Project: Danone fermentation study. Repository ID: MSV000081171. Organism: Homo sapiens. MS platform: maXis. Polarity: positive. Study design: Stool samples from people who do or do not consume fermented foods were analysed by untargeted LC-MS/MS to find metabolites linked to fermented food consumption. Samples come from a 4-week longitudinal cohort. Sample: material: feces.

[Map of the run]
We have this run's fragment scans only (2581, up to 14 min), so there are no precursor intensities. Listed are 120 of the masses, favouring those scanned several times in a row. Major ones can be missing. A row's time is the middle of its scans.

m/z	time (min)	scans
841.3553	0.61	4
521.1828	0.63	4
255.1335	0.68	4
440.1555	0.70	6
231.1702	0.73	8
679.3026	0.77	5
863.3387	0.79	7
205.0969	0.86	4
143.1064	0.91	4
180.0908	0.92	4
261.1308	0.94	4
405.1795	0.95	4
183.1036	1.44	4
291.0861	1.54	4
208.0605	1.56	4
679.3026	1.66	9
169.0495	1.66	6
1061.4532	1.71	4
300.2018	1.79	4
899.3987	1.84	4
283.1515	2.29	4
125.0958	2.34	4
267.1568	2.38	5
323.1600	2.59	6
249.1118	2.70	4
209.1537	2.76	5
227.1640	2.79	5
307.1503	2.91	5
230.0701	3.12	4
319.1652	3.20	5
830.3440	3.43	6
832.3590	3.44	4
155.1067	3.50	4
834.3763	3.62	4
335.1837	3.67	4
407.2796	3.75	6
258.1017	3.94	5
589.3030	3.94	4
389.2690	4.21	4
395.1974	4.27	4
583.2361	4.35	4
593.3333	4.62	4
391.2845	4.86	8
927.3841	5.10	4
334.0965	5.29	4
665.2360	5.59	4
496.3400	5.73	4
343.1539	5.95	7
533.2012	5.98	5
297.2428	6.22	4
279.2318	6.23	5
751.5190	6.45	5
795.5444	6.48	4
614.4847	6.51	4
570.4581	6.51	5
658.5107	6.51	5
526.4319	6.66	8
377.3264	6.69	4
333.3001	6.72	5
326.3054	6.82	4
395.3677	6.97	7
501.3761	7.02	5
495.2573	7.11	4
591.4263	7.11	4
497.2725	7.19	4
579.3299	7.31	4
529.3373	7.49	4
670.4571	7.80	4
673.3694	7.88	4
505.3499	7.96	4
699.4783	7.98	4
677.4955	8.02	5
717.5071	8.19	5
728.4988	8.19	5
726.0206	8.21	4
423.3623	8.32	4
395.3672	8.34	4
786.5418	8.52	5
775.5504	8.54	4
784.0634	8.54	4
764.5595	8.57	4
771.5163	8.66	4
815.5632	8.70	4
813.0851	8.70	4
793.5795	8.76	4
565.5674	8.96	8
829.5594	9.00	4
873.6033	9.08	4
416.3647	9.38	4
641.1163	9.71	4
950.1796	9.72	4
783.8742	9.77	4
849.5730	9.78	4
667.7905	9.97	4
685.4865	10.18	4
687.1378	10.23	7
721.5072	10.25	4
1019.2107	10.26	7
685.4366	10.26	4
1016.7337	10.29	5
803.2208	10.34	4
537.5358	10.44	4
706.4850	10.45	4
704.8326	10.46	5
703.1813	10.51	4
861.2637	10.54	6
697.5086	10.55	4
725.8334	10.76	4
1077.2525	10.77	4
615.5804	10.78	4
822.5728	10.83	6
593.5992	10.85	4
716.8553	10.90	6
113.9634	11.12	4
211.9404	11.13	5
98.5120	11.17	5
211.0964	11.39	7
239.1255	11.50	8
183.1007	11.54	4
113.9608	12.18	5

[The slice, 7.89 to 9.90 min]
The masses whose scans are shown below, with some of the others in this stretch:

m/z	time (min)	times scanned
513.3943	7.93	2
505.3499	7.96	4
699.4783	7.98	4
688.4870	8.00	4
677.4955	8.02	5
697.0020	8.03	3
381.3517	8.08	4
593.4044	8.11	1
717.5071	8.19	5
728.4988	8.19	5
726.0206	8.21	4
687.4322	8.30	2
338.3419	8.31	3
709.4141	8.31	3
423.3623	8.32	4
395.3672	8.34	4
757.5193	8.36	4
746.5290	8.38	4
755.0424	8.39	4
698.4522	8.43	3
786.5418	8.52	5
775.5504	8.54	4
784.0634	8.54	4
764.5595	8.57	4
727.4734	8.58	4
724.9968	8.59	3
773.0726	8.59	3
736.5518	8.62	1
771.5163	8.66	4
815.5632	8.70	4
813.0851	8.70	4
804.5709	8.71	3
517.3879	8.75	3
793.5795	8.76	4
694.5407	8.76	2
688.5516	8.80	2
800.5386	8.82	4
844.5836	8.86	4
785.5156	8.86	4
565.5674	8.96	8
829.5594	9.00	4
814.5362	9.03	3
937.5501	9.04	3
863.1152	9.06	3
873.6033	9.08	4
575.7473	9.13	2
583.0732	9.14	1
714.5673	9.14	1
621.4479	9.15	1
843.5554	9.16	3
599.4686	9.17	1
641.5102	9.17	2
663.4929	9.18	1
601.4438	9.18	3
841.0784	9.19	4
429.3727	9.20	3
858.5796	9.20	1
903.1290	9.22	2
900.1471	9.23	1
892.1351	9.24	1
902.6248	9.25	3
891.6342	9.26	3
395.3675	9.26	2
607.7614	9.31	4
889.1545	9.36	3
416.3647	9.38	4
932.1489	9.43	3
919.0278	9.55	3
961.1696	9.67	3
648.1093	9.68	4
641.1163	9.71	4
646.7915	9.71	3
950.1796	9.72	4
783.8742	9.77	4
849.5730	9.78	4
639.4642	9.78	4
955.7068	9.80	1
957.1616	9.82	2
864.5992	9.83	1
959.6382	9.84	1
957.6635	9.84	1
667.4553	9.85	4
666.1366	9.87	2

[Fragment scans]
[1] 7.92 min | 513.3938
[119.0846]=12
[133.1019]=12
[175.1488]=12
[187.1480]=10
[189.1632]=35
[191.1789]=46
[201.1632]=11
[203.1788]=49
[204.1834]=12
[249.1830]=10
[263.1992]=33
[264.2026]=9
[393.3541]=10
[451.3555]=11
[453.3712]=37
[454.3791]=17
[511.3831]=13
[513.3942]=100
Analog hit: Oleanolic acid 3-acetate | CC(=O)OC1CCC2(C)C(CCC3(C)C2CC=C2C4CC(C)(C)CCC4(C(=O)O)CCC23C)C1(C)C | [M+H]+ | delta +14.0157 | +CH2. (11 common, 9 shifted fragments) So [M+H]+ of C33H52O4. The scaffold is a hypothesis.
Assigned peaks: 119.0846 C9H11+; 189.1632 C14H21+; 191.1789 C14H23+; 201.1632 C15H21+; 203.1788 C15H23+; 263.1992 C17H27O2+; 453.3712 C31H49O2+ (loss of C2H4O2); 513.3942 C33H53O4+ (precursor)

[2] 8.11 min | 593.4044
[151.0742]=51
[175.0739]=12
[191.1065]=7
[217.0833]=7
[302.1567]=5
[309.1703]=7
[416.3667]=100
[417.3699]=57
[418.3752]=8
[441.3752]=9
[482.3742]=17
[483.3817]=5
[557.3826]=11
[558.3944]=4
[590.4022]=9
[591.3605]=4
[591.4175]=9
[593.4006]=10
Precursor loses 2 H2O to 557.3826, C6H8O6 to 417.3699. No confident formula. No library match.

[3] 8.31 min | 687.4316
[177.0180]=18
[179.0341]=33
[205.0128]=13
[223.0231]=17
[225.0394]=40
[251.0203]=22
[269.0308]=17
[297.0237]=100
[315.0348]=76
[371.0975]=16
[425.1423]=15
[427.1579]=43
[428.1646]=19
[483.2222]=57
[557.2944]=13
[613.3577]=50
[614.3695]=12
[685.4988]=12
No confident formula. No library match.

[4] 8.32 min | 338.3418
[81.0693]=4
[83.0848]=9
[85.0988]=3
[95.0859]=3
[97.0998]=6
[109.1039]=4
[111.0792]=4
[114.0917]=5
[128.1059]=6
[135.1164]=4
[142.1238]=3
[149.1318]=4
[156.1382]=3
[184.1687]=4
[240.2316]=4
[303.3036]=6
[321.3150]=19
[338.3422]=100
Ion C22H44NO+, likely [M+H]+ of C22H43NO; structure open. (p = 0.96).
Assigned peaks: 81.0693 C6H9+; 83.0848 C6H11+; 95.0859 C7H11+; 111.0792 C7H11O+; 114.0917 C6H12NO+; 128.1059 C7H14NO+; 135.1164 C10H15+; 149.1318 C11H17+; 156.1382 C9H18NO+ (loss of C13H26); 184.1687 C11H22NO+ (loss of C11H22); 240.2316 C15H30NO+ (loss of C7H14); 303.3036 C22H39+ (loss of H2O + NH3); 321.3150 C22H41O+ (loss of NH3); 338.3422 C22H44NO+ (precursor)

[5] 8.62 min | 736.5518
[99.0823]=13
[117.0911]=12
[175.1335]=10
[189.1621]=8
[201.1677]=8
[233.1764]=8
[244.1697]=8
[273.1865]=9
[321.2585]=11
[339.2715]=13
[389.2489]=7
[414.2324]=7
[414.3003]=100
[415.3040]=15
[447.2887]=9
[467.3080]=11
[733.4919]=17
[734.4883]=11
Tentative composition C46H74NO6+.

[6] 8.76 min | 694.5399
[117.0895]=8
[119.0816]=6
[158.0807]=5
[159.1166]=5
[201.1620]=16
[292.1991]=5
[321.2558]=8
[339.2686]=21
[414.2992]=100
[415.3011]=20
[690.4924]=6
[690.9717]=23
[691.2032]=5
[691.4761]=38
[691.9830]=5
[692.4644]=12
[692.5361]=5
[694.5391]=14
Tentative composition C44H72NO5+.

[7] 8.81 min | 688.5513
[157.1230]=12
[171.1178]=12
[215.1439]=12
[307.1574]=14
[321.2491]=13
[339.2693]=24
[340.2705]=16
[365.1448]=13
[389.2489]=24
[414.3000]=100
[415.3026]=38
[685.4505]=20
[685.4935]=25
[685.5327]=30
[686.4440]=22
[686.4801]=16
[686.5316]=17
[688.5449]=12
Ion formula C42H74NO6+; adduct and structure open.

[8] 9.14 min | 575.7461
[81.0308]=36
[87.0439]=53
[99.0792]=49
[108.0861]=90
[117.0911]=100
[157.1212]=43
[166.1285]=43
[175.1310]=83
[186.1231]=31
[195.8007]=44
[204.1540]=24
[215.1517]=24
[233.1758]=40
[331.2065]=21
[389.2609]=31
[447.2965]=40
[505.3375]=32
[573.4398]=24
Fragments with one fitting formula: 117.0911 C6H13O2+, 87.0439 C4H7O2+. No confident formula. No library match.

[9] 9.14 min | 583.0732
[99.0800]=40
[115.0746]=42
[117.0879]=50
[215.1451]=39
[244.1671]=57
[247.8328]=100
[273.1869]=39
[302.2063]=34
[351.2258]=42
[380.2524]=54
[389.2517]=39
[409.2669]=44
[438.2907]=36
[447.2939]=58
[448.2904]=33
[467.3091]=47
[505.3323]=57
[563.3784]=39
Fragments with one fitting formula: 115.0746 C6H11O2+, 99.0800 C6H11O+. No confident formula. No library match.

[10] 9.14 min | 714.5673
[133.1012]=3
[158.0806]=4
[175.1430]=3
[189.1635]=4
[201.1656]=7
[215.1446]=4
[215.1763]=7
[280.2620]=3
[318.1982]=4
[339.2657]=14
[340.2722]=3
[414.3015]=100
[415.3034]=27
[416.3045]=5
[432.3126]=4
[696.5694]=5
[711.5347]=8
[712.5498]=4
Ion formula C44H76NO6+; adduct and structure open. A better scan would help confirm this.

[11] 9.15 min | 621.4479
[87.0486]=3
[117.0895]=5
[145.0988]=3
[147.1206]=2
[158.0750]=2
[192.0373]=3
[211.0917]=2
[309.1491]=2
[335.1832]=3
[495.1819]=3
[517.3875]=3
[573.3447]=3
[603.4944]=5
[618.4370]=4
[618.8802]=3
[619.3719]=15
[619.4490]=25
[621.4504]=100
Tentative composition C38H62NaO5+. This ion alone may not settle the call.

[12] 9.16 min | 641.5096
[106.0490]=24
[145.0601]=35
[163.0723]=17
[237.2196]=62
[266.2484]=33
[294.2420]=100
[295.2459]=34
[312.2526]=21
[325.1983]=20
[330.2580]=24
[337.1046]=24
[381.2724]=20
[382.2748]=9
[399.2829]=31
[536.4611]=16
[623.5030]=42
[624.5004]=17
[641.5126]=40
Ion C36H69N2O7+, likely [M+H]+ of C36H68N2O7; structure open. (p = 0.96).
Chance of each structure for C36H68N2O7 [M+H]+: 0.14 Topostin D (D640), CCCCCCCCCCCCCC(CC(=O)NCC(=O)NC(CO)C(=O)O)OC(=O)CCCCCCCCCCCC(C)C; 0.14 CC(C)CCCCCCCCCCCC(=O)OC(CCCCCCCCCCC(C)C)CC(=O)NCC(=O)NC(CO)C(=O)O; 0.04 NAGlySer 15:0/16:0, CCCCCCCCCCCCCCC(=O)OC(CCCCCCCC)CCCCCCC(=O)NCC(=O)NC(CO)C(=O)O; 0.68 other
Assigned peaks: 106.0490 C3H8NO3+; 145.0601 C5H9N2O3+; 237.2196 C16H29O+; 294.2420 C18H32NO2+; 312.2526 C18H34NO3+; 381.2724 C21H37N2O4+; 399.2829 C21H39N2O5+; 641.5126 C36H69N2O7+ (precursor)

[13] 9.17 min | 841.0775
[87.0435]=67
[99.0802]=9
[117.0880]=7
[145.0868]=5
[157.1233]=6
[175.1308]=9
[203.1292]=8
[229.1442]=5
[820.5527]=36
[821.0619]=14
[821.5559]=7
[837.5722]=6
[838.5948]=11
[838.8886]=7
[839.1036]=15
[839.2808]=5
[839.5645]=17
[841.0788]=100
Fragments with one fitting formula: 99.0802 C6H11O+, 87.0435 C4H7O2+. No confident formula. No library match.

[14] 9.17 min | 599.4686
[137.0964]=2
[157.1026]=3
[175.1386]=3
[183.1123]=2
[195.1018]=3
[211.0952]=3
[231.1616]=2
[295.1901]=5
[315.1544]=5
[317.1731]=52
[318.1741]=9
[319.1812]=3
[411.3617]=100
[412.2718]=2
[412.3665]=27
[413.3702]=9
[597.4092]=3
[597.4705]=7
Tentative composition C38H63O5+. A better scan would help confirm this. (p = 0.71).
Assigned peaks: 295.1901 C17H27O4+; 317.1731 C19H25O4+; 411.3617 C29H47O+ (loss of C9H16O4)

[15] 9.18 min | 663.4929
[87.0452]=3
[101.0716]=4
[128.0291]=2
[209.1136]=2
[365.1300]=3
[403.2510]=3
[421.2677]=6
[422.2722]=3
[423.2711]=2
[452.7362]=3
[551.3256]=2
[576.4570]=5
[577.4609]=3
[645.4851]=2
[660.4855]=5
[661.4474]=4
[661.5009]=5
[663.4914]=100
Appears at about the same time as scan 12, and together they fit one molecule, C36H68N2O7, as [M+H]+ there and [M+Na]+ here. That would make the ion C36H68N2NaO7+.

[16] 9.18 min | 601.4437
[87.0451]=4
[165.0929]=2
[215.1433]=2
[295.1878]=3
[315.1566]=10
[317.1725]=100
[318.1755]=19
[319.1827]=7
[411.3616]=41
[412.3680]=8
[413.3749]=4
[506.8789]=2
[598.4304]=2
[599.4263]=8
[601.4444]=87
Tentative composition C37H61O6+. A better scan would help confirm this.

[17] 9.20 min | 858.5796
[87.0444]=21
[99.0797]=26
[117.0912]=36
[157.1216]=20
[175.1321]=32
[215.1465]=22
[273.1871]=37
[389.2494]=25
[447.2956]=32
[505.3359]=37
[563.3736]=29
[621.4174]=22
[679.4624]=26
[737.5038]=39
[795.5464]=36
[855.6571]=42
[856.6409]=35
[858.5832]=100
Fragments with one fitting formula: 157.1216 C9H17O2+, 99.0797 C6H11O+. No confident formula. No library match.

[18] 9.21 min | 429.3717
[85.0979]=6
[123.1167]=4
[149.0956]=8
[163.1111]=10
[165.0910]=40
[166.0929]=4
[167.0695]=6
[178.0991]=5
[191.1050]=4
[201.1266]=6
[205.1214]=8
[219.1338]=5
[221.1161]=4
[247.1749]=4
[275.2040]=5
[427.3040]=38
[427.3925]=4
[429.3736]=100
Ion formula C29H49O2+; adduct and structure open. A better scan would help confirm this. (p = 0.97).
Assigned peaks: 123.1167 C9H15+; 149.0956 C10H13O+; 163.1111 C11H15O+; 165.0910 C10H13O2+; 178.0991 C11H14O2+•; 191.1050 C12H15O2+; 201.1266 C14H17O+; 205.1214 C13H17O2+; 429.3736 C29H49O2+ (precursor)

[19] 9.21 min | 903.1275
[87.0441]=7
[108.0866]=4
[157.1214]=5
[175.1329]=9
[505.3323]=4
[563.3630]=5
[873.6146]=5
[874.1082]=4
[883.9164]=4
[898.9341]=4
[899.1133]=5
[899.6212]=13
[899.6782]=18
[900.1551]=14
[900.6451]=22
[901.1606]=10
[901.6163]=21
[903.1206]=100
Fragments with one fitting formula: 157.1214 C9H17O2+, 87.0441 C4H7O2+. No confident formula. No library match.

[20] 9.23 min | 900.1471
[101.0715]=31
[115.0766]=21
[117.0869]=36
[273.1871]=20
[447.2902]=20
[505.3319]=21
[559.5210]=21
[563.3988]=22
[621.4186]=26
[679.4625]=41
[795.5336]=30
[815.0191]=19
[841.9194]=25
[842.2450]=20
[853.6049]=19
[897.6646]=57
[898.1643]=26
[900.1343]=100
No confident formula. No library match.

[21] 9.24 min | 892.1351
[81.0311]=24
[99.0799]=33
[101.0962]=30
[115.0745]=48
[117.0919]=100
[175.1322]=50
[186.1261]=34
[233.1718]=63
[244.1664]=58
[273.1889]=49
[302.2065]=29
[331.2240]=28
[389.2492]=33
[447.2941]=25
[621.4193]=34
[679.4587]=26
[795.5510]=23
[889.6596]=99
Fragments with one fitting formula: 115.0745 C6H11O2+, 101.0962 C6H13O+, 99.0799 C6H11O+. No confident formula. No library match.

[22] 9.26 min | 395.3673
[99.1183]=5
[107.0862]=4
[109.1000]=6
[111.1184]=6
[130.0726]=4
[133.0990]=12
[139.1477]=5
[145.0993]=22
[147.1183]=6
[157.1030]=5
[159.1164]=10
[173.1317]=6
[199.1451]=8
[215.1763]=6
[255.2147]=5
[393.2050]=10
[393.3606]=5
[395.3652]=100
Tentative composition C29H47+. A better scan would help confirm this.

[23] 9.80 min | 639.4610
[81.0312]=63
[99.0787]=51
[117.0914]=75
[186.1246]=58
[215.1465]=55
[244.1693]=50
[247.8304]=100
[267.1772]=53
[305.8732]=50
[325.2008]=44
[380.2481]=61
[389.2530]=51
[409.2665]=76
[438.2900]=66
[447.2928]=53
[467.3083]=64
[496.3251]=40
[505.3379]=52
No confident formula. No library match.

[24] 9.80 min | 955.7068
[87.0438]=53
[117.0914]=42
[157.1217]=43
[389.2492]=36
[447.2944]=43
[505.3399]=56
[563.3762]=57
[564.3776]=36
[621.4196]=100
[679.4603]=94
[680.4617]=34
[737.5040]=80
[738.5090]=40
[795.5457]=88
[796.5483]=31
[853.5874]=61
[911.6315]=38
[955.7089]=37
Fragments with one fitting formula: 157.1217 C9H17O2+, 87.0438 C4H7O2+. No confident formula. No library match.

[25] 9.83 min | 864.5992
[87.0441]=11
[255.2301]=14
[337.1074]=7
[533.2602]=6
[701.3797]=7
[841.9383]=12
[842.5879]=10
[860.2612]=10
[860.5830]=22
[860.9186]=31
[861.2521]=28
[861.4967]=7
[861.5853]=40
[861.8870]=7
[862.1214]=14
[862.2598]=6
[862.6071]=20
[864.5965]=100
Fragments with one fitting formula: 87.0441 C4H7O2+. No confident formula. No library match.

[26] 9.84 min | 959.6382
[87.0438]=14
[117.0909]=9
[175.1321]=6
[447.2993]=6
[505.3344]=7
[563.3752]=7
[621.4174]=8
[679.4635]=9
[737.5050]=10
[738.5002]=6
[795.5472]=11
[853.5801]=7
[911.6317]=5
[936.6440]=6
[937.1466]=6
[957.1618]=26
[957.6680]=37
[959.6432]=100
Precursor loses CH4S to 911.6317. Fragments with one fitting formula: 117.0909 C6H13O2+, 87.0438 C4H7O2+. No confident formula. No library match.

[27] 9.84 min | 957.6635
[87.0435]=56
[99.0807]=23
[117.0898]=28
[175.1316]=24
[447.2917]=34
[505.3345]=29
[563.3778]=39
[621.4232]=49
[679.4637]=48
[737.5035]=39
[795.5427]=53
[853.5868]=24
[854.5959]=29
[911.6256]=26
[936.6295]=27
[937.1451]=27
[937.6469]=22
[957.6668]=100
Fragments with one fitting formula: 87.0435 C4H7O2+. No confident formula. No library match.

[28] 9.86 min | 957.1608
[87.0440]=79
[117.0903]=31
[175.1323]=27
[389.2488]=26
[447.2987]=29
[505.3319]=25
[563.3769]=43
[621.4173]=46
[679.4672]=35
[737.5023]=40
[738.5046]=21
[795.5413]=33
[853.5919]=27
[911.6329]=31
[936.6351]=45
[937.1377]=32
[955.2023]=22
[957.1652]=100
Fragments with one fitting formula: 117.0903 C6H13O2+, 87.0440 C4H7O2+. No confident formula. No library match.

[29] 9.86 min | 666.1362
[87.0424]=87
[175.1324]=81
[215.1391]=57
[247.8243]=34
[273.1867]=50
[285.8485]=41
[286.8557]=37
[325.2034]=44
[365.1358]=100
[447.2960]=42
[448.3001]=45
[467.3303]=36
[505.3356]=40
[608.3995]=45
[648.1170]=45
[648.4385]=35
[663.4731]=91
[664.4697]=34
Reads as inorganic or metal-containing ion. A better scan would help confirm this. (p = 0.74)

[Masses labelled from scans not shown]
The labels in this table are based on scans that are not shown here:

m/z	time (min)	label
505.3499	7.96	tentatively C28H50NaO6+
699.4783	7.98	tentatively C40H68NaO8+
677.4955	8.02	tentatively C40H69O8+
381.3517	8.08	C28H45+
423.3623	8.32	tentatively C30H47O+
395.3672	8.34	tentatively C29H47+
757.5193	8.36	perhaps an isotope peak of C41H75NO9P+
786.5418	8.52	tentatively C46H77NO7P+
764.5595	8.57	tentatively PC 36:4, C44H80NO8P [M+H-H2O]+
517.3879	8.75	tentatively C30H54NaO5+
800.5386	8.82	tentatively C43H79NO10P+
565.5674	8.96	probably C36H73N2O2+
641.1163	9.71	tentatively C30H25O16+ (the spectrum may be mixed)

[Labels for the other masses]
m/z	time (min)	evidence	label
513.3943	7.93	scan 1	probably C33H52O4 [M+H]+
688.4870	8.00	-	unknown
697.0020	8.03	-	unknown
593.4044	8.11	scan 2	unknown
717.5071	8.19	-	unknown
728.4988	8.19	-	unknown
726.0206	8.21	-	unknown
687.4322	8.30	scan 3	unknown
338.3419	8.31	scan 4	probably C22H43NO [M+H]+
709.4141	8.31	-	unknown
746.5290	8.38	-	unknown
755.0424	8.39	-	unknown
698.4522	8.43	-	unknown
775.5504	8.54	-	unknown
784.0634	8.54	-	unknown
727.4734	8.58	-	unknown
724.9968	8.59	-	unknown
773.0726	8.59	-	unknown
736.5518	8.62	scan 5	tentatively C46H74NO6+
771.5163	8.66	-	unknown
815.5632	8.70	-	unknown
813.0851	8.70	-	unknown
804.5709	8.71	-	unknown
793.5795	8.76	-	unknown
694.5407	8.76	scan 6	tentatively C44H72NO5+
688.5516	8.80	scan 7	probably C42H74NO6+
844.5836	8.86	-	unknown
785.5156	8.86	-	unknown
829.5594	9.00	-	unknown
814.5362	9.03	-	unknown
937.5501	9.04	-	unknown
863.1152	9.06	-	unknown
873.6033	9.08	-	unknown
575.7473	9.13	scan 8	unknown
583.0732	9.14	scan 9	unknown
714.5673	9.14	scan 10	probably C44H76NO6+
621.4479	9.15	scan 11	tentatively C38H62NaO5+
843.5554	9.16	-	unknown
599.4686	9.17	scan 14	tentatively C38H63O5+
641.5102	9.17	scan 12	probably C36H68N2O7 [M+H]+
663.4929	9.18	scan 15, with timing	probably [M+Na]+ of the molecule that gives 641.5102 (C36H68N2O7)
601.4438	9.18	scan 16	tentatively C37H61O6+
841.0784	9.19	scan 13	unknown
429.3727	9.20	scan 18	probably C29H49O2+
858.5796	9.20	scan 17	unknown
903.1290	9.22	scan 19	unknown
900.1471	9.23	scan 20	unknown
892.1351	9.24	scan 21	unknown
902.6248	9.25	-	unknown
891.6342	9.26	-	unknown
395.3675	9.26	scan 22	tentatively C29H47+
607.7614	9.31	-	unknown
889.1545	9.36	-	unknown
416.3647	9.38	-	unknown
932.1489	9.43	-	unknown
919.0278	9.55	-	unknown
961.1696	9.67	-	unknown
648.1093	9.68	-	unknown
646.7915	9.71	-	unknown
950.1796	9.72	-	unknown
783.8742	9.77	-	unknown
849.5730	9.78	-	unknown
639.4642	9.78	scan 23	unknown
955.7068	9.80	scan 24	unknown
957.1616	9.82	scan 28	unknown
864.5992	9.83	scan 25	unknown
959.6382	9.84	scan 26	unknown
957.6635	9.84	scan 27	unknown
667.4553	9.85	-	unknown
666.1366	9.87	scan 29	probably an inorganic or metal-containing ion

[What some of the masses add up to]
- At 9.17 min, 2 masses probably come from one molecule, C36H68N2O7: 641.5102 [M+H]+ and 663.4929 [M+Na]+.